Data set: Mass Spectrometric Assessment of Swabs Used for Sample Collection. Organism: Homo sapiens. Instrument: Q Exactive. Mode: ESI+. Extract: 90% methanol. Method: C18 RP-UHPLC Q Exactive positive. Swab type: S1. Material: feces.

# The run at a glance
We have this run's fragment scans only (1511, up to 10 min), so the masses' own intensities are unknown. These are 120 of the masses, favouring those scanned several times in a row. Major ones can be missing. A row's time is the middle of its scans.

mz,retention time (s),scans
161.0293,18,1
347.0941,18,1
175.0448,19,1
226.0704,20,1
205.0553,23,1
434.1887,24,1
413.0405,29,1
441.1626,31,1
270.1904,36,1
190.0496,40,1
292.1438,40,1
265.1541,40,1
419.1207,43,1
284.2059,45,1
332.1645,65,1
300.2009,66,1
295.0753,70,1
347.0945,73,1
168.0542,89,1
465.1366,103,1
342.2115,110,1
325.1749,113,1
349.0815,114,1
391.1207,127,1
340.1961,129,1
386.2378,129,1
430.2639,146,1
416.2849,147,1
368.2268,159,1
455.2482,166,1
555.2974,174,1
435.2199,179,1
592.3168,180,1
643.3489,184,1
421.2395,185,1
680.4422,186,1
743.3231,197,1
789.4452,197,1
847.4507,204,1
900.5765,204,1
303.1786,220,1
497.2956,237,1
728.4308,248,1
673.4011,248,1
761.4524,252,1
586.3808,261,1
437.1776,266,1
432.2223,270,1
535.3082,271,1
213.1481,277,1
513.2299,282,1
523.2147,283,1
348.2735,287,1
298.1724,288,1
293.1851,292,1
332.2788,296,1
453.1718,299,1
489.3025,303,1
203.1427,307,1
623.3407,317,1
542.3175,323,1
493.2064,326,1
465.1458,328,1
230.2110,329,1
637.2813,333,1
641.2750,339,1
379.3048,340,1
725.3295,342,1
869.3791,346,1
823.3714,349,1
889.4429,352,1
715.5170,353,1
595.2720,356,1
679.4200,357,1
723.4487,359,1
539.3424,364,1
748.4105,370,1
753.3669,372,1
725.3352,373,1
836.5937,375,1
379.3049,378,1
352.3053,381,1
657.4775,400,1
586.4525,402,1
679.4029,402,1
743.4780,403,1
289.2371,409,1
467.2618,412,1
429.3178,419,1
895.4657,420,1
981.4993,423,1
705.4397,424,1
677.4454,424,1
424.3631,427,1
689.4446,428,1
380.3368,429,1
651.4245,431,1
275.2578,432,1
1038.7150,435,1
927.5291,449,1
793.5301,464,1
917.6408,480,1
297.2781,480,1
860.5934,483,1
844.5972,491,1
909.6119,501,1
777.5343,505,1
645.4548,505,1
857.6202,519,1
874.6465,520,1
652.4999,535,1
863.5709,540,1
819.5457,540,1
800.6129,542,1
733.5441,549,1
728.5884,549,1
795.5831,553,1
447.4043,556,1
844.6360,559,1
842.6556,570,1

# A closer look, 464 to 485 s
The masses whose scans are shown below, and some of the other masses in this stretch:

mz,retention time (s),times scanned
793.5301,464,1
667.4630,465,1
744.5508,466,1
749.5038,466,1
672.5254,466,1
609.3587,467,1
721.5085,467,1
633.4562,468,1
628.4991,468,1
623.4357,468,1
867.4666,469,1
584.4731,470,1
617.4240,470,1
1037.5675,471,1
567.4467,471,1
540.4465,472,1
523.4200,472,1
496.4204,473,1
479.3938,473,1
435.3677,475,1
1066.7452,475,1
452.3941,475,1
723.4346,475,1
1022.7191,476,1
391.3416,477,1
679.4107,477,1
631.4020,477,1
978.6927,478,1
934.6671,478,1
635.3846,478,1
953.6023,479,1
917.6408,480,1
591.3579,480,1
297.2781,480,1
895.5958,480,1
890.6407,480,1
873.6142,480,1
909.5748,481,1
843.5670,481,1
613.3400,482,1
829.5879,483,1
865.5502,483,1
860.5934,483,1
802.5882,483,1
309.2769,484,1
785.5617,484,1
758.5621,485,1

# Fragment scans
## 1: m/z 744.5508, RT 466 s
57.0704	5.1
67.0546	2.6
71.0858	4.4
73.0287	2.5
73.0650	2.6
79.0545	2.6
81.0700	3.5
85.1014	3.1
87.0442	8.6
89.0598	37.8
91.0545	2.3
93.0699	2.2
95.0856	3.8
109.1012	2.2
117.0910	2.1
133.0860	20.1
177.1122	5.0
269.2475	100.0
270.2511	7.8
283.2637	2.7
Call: Small ions: 89.0598 C4H9O2+, 87.0442 C4H7O2+, 57.0704 C4H9+. Often a marker: 89.0598 (polyethylene glycol unit); isomers are possible. No formula scored well. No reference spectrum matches.

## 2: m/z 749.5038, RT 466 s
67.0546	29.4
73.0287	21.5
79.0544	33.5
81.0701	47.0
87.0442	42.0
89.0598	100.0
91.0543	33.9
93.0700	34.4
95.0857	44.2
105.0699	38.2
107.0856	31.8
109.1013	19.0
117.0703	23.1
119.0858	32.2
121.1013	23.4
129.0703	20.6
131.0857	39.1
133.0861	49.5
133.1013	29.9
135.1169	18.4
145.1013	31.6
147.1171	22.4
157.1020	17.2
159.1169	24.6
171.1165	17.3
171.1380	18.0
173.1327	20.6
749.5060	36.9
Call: Formula candidates: C39H73O13+ 0.67. Top candidate: [M+H]+ of C39H72O13. Under C39H73O13+: assigned product ions: 173.1327 C13H17+, 171.1380 C10H19O2+, 171.1165 C13H15+, 159.1169 C12H15+, 157.1020 C12H13+, 147.1171 C11H15+, 145.1013 C11H13+, 135.1169 C10H15+, 129.0703 C10H9+, 121.1013 C9H13+, 119.0858 C9H11+, 117.0703 C9H9+, 109.1013 C8H13+, 107.0856 C8H11+, 105.0699 C8H9+, 95.0857 C7H11+, 93.0700 C7H9+, 91.0543 C7H7+, 89.0598 C4H9O2+, 87.0442 C4H7O2+, 81.0701 C6H9+, 79.0544 C6H7+, 73.0287 C3H5O2+, 67.0546 C5H7+. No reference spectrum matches.

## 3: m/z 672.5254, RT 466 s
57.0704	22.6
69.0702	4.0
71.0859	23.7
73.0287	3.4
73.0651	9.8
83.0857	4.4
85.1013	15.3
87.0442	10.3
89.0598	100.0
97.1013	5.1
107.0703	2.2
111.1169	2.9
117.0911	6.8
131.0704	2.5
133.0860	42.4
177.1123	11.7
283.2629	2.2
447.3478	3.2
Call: Tentatively CCCCCCCCCCCCCCOCCOCCOCCOCCOCCOCCOCCOCCOCCOCCO or a related isomer (C34H70O11, [M+NH4]+). Class: Organooxygen compounds.
Assigned peaks: 57.0704 = C4H9+ | 71.0859 = C5H11+ | 73.0651 = C4H9O+ | 83.0857 = C6H11+ | 85.1013 = C6H13+ | 87.0442 = C4H7O2+ | 89.0598 = C4H9O2+ | 97.1013 = C7H13+ | 117.0911 = C6H13O2+

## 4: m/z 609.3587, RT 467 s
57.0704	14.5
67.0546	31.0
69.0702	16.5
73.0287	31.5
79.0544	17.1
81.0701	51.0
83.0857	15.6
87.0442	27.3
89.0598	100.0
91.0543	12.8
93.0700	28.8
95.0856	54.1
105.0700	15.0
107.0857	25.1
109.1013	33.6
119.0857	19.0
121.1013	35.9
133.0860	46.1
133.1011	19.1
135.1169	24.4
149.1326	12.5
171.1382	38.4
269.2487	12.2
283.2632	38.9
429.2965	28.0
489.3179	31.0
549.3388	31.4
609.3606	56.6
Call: Precursor loses C2H4O2 to 549.3388, C6H12O6 to 429.2965. Small ions: 171.1382 C10H19O2+, 149.1326 C11H17+, 135.1169 C10H15+, 121.1013 C9H13+, 119.0857 C9H11+, 109.1013 C8H13+, 107.0857 C8H11+, 105.0700 C8H9+, 95.0856 C7H11+, 93.0700 C7H9+, 91.0543 C7H7+, 89.0598 C4H9O2+, 87.0442 C4H7O2+, 83.0857 C6H11+, 81.0701 C6H9+, 79.0544 C6H7+, 73.0287 C3H5O2+, 69.0702 C5H9+, 67.0546 C5H7+, 57.0704 C4H9+. Often a marker: 89.0598 (polyethylene glycol unit); isomers are possible. Formula candidates: C28H53N2O12+ 0.23. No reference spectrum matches.

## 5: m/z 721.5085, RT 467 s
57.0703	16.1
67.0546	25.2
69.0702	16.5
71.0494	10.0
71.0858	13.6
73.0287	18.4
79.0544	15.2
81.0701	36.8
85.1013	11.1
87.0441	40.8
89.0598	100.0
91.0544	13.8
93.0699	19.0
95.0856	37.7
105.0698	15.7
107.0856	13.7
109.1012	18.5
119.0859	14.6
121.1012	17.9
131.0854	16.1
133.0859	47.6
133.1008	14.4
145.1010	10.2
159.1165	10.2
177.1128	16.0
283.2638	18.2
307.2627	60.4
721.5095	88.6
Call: Ion formula probably C38H73O12+. Another ion of the same compound would help confirm this.
Assigned peaks: 57.0703 = C4H9+ | 67.0546 = C5H7+ | 69.0702 = C5H9+ | 71.0494 = C4H7O+ | 71.0858 = C5H11+ | 73.0287 = C3H5O2+ | 79.0544 = C6H7+ | 81.0701 = C6H9+ | 85.1013 = C6H13+ | 87.0441 = C4H7O2+ | 89.0598 = C4H9O2+ | 91.0544 = C7H7+ | 93.0699 = C7H9+ | 95.0856 = C7H11+ | 105.0698 = C8H9+ | 107.0856 = C8H11+ | 109.1012 = C8H13+ | 119.0859 = C9H11+ | 121.1012 = C9H13+ | 145.1010 = C11H13+ | 159.1165 = C12H15+ | 283.2638 = C18H35O2+ | 307.2627 = C20H35O2+ | 721.5095 = C38H73O12+ precursor

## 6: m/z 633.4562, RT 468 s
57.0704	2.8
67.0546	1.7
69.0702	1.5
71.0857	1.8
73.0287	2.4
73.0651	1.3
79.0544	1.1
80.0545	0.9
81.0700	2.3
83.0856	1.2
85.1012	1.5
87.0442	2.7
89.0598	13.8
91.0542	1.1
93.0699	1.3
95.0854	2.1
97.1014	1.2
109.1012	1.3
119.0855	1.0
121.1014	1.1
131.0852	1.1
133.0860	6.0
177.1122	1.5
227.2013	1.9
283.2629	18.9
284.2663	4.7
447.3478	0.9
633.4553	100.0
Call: Ion C32H66NaO10+, likely [M+Na]+ of C32H66O10; structure open. Class: Organooxygen compounds. Another ion of the same compound would help confirm this.
Assigned peaks: 57.0704 = C4H9+ | 67.0546 = C5H7+ | 69.0702 = C5H9+ | 71.0857 = C5H11+ | 73.0287 = C3H5O2+ | 73.0651 = C4H9O+ | 79.0544 = C6H7+ | 81.0700 = C6H9+ | 83.0856 = C6H11+ | 85.1012 = C6H13+ | 87.0442 = C4H7O2+ | 89.0598 = C4H9O2+ | 91.0542 = C7H7+ | 93.0699 = C7H9+ | 95.0854 = C7H11+ | 97.1014 = C7H13+ | 109.1012 = C8H13+ | 119.0855 = C9H11+ | 121.1014 = C9H13+ | 227.2013 = C14H27O2+ | 283.2629 = C18H35O2+ | 633.4553 = C32H66NaO10+ precursor

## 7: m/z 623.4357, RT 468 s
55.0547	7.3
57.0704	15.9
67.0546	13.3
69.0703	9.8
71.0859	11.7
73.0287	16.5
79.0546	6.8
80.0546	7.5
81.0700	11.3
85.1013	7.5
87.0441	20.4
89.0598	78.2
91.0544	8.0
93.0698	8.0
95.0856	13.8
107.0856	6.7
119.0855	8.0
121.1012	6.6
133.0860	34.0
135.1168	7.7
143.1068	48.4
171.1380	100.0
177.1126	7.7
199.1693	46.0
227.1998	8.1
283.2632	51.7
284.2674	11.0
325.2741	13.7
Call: Ion C32H63O11+, likely [M+H]+ of C32H62O11; structure open.
Assigned peaks: 55.0547 = C4H7+ | 57.0704 = C4H9+ | 67.0546 = C5H7+ | 69.0703 = C5H9+ | 71.0859 = C5H11+ | 73.0287 = C3H5O2+ | 79.0546 = C6H7+ | 81.0700 = C6H9+ | 85.1013 = C6H13+ | 87.0441 = C4H7O2+ | 89.0598 = C4H9O2+ | 91.0544 = C7H7+ | 93.0698 = C7H9+ | 95.0856 = C7H11+ | 107.0856 = C8H11+ | 119.0855 = C9H11+ | 121.1012 = C9H13+ | 135.1168 = C10H15+ | 143.1068 = C8H15O2+ | 171.1380 = C10H19O2+ | 199.1693 = C12H23O2+ | 227.1998 = C14H27O2+ | 283.2632 = C18H35O2+ | 325.2741 = C20H37O3+

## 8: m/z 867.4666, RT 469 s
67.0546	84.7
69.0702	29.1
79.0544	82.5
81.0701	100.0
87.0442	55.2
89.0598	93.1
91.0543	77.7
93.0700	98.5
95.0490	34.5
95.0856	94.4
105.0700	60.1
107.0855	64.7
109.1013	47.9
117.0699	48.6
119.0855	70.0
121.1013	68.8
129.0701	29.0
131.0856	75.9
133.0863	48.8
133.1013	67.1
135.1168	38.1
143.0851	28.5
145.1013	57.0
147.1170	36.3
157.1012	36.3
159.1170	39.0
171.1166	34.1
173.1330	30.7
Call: Small ions: 173.1330 C13H17+, 171.1166 C13H15+, 159.1170 C12H15+, 157.1012 C12H13+, 147.1170 C11H15+, 145.1013 C11H13+, 143.0851 C11H11+, 135.1168 C10H15+, 129.0701 C10H9+, 121.1013 C9H13+, 119.0855 C9H11+, 117.0699 C9H9+, 109.1013 C8H13+, 107.0855 C8H11+, 105.0700 C8H9+, 95.0856 C7H11+, 95.0490 C6H7O+, 93.0700 C7H9+, 91.0543 C7H7+, 89.0598 C4H9O2+, 87.0442 C4H7O2+, 81.0701 C6H9+, 79.0544 C6H7+, 69.0702 C5H9+, 67.0546 C5H7+. Often a marker: 91.0543 (benzyl or tropylium), 89.0598 (polyethylene glycol unit); isomers are possible. No formula scored well. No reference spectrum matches.

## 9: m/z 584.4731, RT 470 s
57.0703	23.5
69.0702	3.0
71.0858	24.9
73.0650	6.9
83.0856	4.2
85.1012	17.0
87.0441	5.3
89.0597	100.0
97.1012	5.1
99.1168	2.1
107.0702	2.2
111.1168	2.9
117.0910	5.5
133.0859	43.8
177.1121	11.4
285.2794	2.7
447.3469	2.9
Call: Tentatively CCCCCCCCCCCCCCOCCOCCOCCOCCOCCOCCOCCOCCO or a related isomer (C30H62O9, [M+NH4]+). Class: Organooxygen compounds.
Assigned peaks: 57.0703 = C4H9+ | 71.0858 = C5H11+ | 73.0650 = C4H9O+ | 83.0856 = C6H11+ | 85.1012 = C6H13+ | 87.0441 = C4H7O2+ | 89.0597 = C4H9O2+ | 97.1012 = C7H13+ | 117.0910 = C6H13O2+

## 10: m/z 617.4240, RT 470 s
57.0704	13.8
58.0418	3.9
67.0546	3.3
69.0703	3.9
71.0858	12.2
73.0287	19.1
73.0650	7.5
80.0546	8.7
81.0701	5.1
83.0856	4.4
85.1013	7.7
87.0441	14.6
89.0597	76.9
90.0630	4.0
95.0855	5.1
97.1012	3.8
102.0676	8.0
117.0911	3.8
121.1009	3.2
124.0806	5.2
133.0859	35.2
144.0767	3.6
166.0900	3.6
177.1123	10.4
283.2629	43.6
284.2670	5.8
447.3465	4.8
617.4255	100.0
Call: Ion C31H62NaO10+, likely [M+Na]+ of C31H62O10; structure open. Another ion of the same compound would help confirm this.
Assigned peaks: 57.0704 = C4H9+ | 67.0546 = C5H7+ | 69.0703 = C5H9+ | 71.0858 = C5H11+ | 73.0287 = C3H5O2+ | 73.0650 = C4H9O+ | 81.0701 = C6H9+ | 83.0856 = C6H11+ | 85.1013 = C6H13+ | 87.0441 = C4H7O2+ | 89.0597 = C4H9O2+ | 95.0855 = C7H11+ | 97.1012 = C7H13+ | 117.0911 = C6H13O2+ | 121.1009 = C9H13+ | 283.2629 = C18H35O2+ | 447.3465 = C28H47O4+ | 617.4255 = C31H62NaO10+ precursor

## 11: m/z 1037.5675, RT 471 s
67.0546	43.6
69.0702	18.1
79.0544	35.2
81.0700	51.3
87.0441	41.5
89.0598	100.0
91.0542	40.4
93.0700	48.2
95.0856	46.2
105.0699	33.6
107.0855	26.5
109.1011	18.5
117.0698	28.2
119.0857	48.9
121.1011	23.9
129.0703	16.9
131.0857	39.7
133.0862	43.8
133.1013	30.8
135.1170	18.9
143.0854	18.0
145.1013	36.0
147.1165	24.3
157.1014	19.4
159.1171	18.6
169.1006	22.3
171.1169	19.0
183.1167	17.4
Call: Small ions: 171.1169 C13H15+, 169.1006 C13H13+, 159.1171 C12H15+, 157.1014 C12H13+, 147.1165 C11H15+, 145.1013 C11H13+, 143.0854 C11H11+, 135.1170 C10H15+, 129.0703 C10H9+, 121.1011 C9H13+, 119.0857 C9H11+, 117.0698 C9H9+, 109.1011 C8H13+, 107.0855 C8H11+, 105.0699 C8H9+, 95.0856 C7H11+, 93.0700 C7H9+, 91.0542 C7H7+, 89.0598 C4H9O2+, 87.0441 C4H7O2+, 81.0700 C6H9+, 79.0544 C6H7+, 69.0702 C5H9+, 67.0546 C5H7+. Often a marker: 91.0542 (benzyl or tropylium), 89.0598 (polyethylene glycol unit); isomers are possible. No formula scored well. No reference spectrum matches.

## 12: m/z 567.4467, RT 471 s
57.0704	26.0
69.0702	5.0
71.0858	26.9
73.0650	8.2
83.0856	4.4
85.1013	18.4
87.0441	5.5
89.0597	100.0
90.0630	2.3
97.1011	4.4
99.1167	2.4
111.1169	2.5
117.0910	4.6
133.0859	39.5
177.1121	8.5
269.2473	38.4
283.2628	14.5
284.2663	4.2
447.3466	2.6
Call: Elutes with scan 9, and the two masses fit one molecule, C30H62O9, as [M+NH4]+ there and [M+H]+ here. That would make the ion C30H63O9+.
Assigned peaks: 57.0704 = C4H9+ | 69.0702 = C5H9+ | 71.0858 = C5H11+ | 73.0650 = C4H9O+ | 83.0856 = C6H11+ | 85.1013 = C6H13+ | 87.0441 = C4H7O2+ | 89.0597 = C4H9O2+ | 97.1011 = C7H13+ | 117.0910 = C6H13O2+ | 269.2473 = C17H33O2+ | 283.2628 = C18H35O2+

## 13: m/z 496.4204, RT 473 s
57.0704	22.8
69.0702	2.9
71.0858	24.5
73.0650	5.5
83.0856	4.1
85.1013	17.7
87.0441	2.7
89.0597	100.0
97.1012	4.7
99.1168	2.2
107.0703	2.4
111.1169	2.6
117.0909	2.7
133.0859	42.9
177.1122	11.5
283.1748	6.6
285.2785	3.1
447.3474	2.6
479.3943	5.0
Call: Tentatively 3,6,9,12,15,18-Hexaoxadotriacontan-1-ol, CCCCCCCCCCCCCCOCCOCCOCCOCCOCCOCCO or a related isomer (C26H54O7, [M+NH4]+). Class: Organooxygen compounds.
Assigned peaks: 57.0704 = C4H9+ | 71.0858 = C5H11+ | 73.0650 = C4H9O+ | 83.0856 = C6H11+ | 85.1013 = C6H13+ | 97.1012 = C7H13+ | 283.1748 = C12H27O7+ | 479.3943 = C26H55O7+ (NH3 lost)

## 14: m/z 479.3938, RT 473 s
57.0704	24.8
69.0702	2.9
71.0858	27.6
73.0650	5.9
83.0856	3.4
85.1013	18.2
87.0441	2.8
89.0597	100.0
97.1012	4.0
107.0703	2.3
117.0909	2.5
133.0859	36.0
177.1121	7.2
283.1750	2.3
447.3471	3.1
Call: Appears at about the same time as scan 13, and the two masses fit one molecule, C26H54O7, as [M+NH4]+ there and [M+H]+ here. Tentatively 3,6,9,12,15,18-Hexaoxadotriacontan-1-ol, CCCCCCCCCCCCCCOCCOCCOCCOCCOCCOCCO or a related isomer (C26H54O7, [M+H]+). Class: Organooxygen compounds.
Assigned peaks: 57.0704 = C4H9+ | 71.0858 = C5H11+ | 73.0650 = C4H9O+ | 85.1013 = C6H13+ | 97.1012 = C7H13+

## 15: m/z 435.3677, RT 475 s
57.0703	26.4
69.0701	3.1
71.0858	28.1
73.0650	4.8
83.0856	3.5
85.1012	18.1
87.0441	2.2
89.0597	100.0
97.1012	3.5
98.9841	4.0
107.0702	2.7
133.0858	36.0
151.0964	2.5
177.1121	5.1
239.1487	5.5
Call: Tentatively CCCCCCCCCCCCCCOCCOCCOCCOCCOCCO or a related isomer (C24H50O6, [M+H]+). Class: Organooxygen compounds.
Assigned peaks: 57.0703 = C4H9+ | 71.0858 = C5H11+ | 73.0650 = C4H9O+ | 85.1012 = C6H13+ | 239.1487 = C10H23O6+

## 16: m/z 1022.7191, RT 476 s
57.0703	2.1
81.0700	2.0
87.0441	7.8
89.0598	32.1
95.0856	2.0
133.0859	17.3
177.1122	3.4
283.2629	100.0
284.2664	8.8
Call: Ion C50H104NO19+, likely [M+NH4]+ of C50H100O19; structure open.
Structure candidates for C50H100O19 [M+NH4]+, most likely first: 0.18 CCCCCCCCCCCCCCCC(=O)OCCOCCOCCOCCOCCOCCOCCOCCOCCOCCOCCOCCOCCOCCOCCOCCOCCO (in silico) | 0.82 none of these
Assigned peaks: 87.0441 = C4H7O2+ | 89.0598 = C4H9O2+ | 283.2629 = C18H35O2+

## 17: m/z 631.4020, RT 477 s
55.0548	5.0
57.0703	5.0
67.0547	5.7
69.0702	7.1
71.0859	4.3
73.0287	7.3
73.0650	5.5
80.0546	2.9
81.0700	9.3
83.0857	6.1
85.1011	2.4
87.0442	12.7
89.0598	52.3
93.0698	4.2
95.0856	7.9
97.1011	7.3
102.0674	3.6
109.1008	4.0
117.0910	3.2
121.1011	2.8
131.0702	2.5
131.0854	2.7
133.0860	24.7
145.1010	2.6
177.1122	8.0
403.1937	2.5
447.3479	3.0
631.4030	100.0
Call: Small ions: 145.1010 C11H13+, 121.1011 C9H13+, 117.0910 C6H13O2+, 109.1008 C8H13+, 97.1011 C7H13+, 95.0856 C7H11+, 93.0698 C7H9+, 89.0598 C4H9O2+, 87.0442 C4H7O2+, 83.0857 C6H11+, 81.0700 C6H9+, 73.0650 C4H9O+, 73.0287 C3H5O2+, 71.0859 C5H11+, 69.0702 C5H9+, 67.0547 C5H7+, 57.0703 C4H9+, 55.0548 C4H7+. Often a marker: 89.0598 (polyethylene glycol unit); isomers are possible. Formula candidates: C31H60NaO11+ 0.08. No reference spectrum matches.

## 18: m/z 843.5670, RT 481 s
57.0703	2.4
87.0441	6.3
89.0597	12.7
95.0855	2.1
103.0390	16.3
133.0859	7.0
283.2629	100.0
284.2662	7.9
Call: Composition C42H83O16+; not identified further. Another ion of the same compound would help confirm this.
Assigned peaks: 87.0441 = C4H7O2+ | 89.0597 = C4H9O2+ | 103.0390 = C4H7O3+ | 283.2629 = C18H35O2+

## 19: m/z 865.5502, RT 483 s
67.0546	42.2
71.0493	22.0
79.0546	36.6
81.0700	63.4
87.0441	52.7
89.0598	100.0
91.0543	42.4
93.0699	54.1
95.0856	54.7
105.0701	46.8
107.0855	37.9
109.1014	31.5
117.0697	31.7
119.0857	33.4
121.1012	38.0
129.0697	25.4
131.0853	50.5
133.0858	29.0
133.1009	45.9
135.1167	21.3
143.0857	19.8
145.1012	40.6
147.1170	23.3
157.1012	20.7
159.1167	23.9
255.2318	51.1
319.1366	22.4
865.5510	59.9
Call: Ion C42H82NaO16+, likely [M+Na]+ of C42H82O16; structure open. Class: Carboxylic acids and derivatives. Another ion of the same compound would help confirm this.
Assigned peaks: 67.0546 = C5H7+ | 71.0493 = C4H7O+ | 79.0546 = C6H7+ | 81.0700 = C6H9+ | 87.0441 = C4H7O2+ | 89.0598 = C4H9O2+ | 91.0543 = C7H7+ | 93.0699 = C7H9+ | 95.0856 = C7H11+ | 105.0701 = C8H9+ | 107.0855 = C8H11+ | 109.1014 = C8H13+ | 117.0697 = C9H9+ | 119.0857 = C9H11+ | 121.1012 = C9H13+ | 129.0697 = C10H9+ | 135.1167 = C10H15+ | 143.0857 = C11H11+ | 145.1012 = C11H13+ | 147.1170 = C11H15+ | 157.1012 = C12H13+ | 159.1167 = C12H15+ | 255.2318 = C16H31O2+ | 319.1366 = C12H24NaO8+ | 865.5510 = C42H82NaO16+ precursor

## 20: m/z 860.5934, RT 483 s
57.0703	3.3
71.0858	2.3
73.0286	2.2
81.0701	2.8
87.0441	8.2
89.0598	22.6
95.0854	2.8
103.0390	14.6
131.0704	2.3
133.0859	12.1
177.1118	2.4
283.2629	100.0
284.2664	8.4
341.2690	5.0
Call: Elutes with scan 19, and together they fit one molecule, C42H82O16, as [M+Na]+ there and [M+NH4]+ here. The ion is then C42H86NO16+.
Assigned peaks: 87.0441 = C4H7O2+ | 89.0598 = C4H9O2+ | 103.0390 = C4H7O3+ | 283.2629 = C18H35O2+ | 341.2690 = C20H37O4+

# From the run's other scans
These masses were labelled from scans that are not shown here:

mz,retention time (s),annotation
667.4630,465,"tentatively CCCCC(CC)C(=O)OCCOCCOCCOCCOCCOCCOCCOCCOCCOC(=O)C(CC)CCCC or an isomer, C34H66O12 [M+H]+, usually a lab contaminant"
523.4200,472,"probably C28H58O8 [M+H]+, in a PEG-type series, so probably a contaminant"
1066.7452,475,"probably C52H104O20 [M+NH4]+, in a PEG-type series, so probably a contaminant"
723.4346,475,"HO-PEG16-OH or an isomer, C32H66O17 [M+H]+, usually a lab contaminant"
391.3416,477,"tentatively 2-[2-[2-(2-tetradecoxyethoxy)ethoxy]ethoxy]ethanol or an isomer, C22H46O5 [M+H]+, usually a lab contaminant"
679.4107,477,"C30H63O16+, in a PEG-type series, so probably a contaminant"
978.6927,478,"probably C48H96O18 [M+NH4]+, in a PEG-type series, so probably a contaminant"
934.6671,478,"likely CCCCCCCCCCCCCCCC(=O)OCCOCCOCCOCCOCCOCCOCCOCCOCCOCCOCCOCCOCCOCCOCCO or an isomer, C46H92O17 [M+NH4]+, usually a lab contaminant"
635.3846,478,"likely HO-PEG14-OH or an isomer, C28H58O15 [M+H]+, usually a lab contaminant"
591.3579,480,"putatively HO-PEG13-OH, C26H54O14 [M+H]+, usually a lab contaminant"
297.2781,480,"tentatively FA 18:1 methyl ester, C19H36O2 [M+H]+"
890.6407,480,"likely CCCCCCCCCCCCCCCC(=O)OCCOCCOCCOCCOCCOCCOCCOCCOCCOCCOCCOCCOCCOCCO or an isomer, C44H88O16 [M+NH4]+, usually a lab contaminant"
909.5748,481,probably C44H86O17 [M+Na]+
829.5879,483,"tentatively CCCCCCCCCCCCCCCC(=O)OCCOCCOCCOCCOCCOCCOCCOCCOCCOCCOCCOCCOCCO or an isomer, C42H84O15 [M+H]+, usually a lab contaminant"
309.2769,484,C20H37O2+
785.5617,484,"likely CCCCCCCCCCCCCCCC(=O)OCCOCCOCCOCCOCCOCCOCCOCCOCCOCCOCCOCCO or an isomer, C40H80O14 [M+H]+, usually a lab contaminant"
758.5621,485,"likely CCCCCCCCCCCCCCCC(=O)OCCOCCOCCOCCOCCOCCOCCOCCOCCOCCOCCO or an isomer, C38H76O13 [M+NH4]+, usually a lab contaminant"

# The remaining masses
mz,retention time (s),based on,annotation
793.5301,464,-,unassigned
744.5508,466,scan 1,unassigned
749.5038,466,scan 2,unassigned
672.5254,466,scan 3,"tentatively CCCCCCCCCCCCCCOCCOCCOCCOCCOCCOCCOCCOCCOCCOCCO or an isomer, C34H70O11 [M+NH4]+, usually a lab contaminant"
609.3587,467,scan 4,unassigned
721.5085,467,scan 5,tentatively C38H73O12+
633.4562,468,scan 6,probably C32H66O10 [M+Na]+
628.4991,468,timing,probably [M+NH4]+ of the molecule that gives 633.4562 (C32H66O10)
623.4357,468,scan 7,probably C32H62O11 [M+H]+
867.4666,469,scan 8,unassigned
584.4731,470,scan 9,"tentatively CCCCCCCCCCCCCCOCCOCCOCCOCCOCCOCCOCCOCCO or an isomer, C30H62O9 [M+NH4]+, usually a lab contaminant"
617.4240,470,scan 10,probably C31H62O10 [M+Na]+
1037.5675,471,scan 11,unassigned
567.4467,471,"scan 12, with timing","probably [M+H]+ of the molecule that gives 584.4731 (tentatively CCCCCCCCCCCCCCOCCOCCOCCOCCOCCOCCOCCOCCO or an isomer), usually a lab contaminant"
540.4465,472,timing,"probably [M+NH4]+ of the molecule that gives 523.4200 (C28H58O8), in a PEG-type series, so probably a contaminant"
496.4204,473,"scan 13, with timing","probably [M+NH4]+ of the molecule that gives 479.3938 (tentatively 3,6,9,12,15,18-Hexaoxadotriacontan-1-ol or an isomer), usually a lab contaminant"
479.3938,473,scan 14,"tentatively 3,6,9,12,15,18-Hexaoxadotriacontan-1-ol or an isomer, C26H54O7 [M+H]+, usually a lab contaminant"
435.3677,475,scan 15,"tentatively CCCCCCCCCCCCCCOCCOCCOCCOCCOCCO or an isomer, C24H50O6 [M+H]+, usually a lab contaminant"
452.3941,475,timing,"probably [M+NH4]+ of the molecule that gives 435.3677 (tentatively CCCCCCCCCCCCCCOCCOCCOCCOCCOCCO or an isomer), usually a lab contaminant"
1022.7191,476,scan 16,"probably C50H100O19 [M+NH4]+, in a PEG-type series, so probably a contaminant"
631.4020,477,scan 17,unassigned
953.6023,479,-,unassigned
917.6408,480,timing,"probably [M+H]+ of the molecule that gives 934.6671 (C46H92O17), usually a lab contaminant"
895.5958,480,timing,"probably [M+Na]+ of the molecule that gives 890.6407 (C44H88O16), usually a lab contaminant"
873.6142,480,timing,"probably [M+H]+ of the molecule that gives 890.6407 (C44H88O16), usually a lab contaminant"
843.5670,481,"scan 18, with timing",probably [M+H]+ of the molecule that gives 860.5934 (C42H82O16)
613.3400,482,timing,"probably [M+Na]+ of the molecule that gives 591.3579 (putatively HO-PEG13-OH), usually a lab contaminant"
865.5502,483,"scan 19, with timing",probably [M+Na]+ of the molecule that gives 860.5934 (C42H82O16)
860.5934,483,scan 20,probably C42H82O16 [M+NH4]+
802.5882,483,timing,"probably [M+NH4]+ of the molecule that gives 785.5617 (C40H80O14), usually a lab contaminant"

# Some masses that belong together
- At 468 s, 2 masses probably come from one molecule, C32H66O10: 633.4562 [M+Na]+ and 628.4991 [M+NH4]+.
- At 470 s, 2 masses probably come from one molecule, tentatively CCCCCCCCCCCCCCOCCOCCOCCOCCOCCOCCOCCOCCO or an isomer (C30H62O9), usually a lab contaminant: 584.4731 [M+NH4]+ and 567.4467 [M+H]+.
- At 472 s, 2 masses probably come from one molecule, C28H58O8, in a PEG-type series, so probably a contaminant: 523.4200 [M+H]+ and 540.4465 [M+NH4]+.
- At 473 s, 2 masses probably come from one molecule, tentatively 3,6,9,12,15,18-Hexaoxadotriacontan-1-ol or an isomer (C26H54O7), usually a lab contaminant: 479.3938 [M+H]+ and 496.4204 [M+NH4]+.
- At 475 s, 2 masses probably come from one molecule, tentatively CCCCCCCCCCCCCCOCCOCCOCCOCCOCCO or an isomer (C24H50O6), usually a lab contaminant: 435.3677 [M+H]+ and 452.3941 [M+NH4]+.
- At 478 s, 2 masses probably come from one molecule, likely CCCCCCCCCCCCCCCC(=O)OCCOCCOCCOCCOCCOCCOCCOCCOCCOCCOCCOCCOCCOCCOCCO or an isomer (C46H92O17), usually a lab contaminant: 934.6671 [M+NH4]+ and 917.6408 [M+H]+.
- At 480 s, 2 masses probably come from one molecule, putatively HO-PEG13-OH (C26H54O14), usually a lab contaminant: 591.3579 [M+H]+ and 613.3400 [M+Na]+.
- At 480 s, 3 masses probably come from one molecule, likely CCCCCCCCCCCCCCCC(=O)OCCOCCOCCOCCOCCOCCOCCOCCOCCOCCOCCOCCOCCOCCO or an isomer (C44H88O16), usually a lab contaminant: 890.6407 [M+NH4]+, 873.6142 [M+H]+ and 895.5958 [M+Na]+.
- At 483 s, 3 masses probably come from one molecule, C42H82O16: 860.5934 [M+NH4]+, 843.5670 [M+H]+ and 865.5502 [M+Na]+.
- At 484 s, 2 masses probably come from one molecule, likely CCCCCCCCCCCCCCCC(=O)OCCOCCOCCOCCOCCOCCOCCOCCOCCOCCOCCOCCO or an isomer (C40H80O14), usually a lab contaminant: 785.5617 [M+H]+ and 802.5882 [M+NH4]+.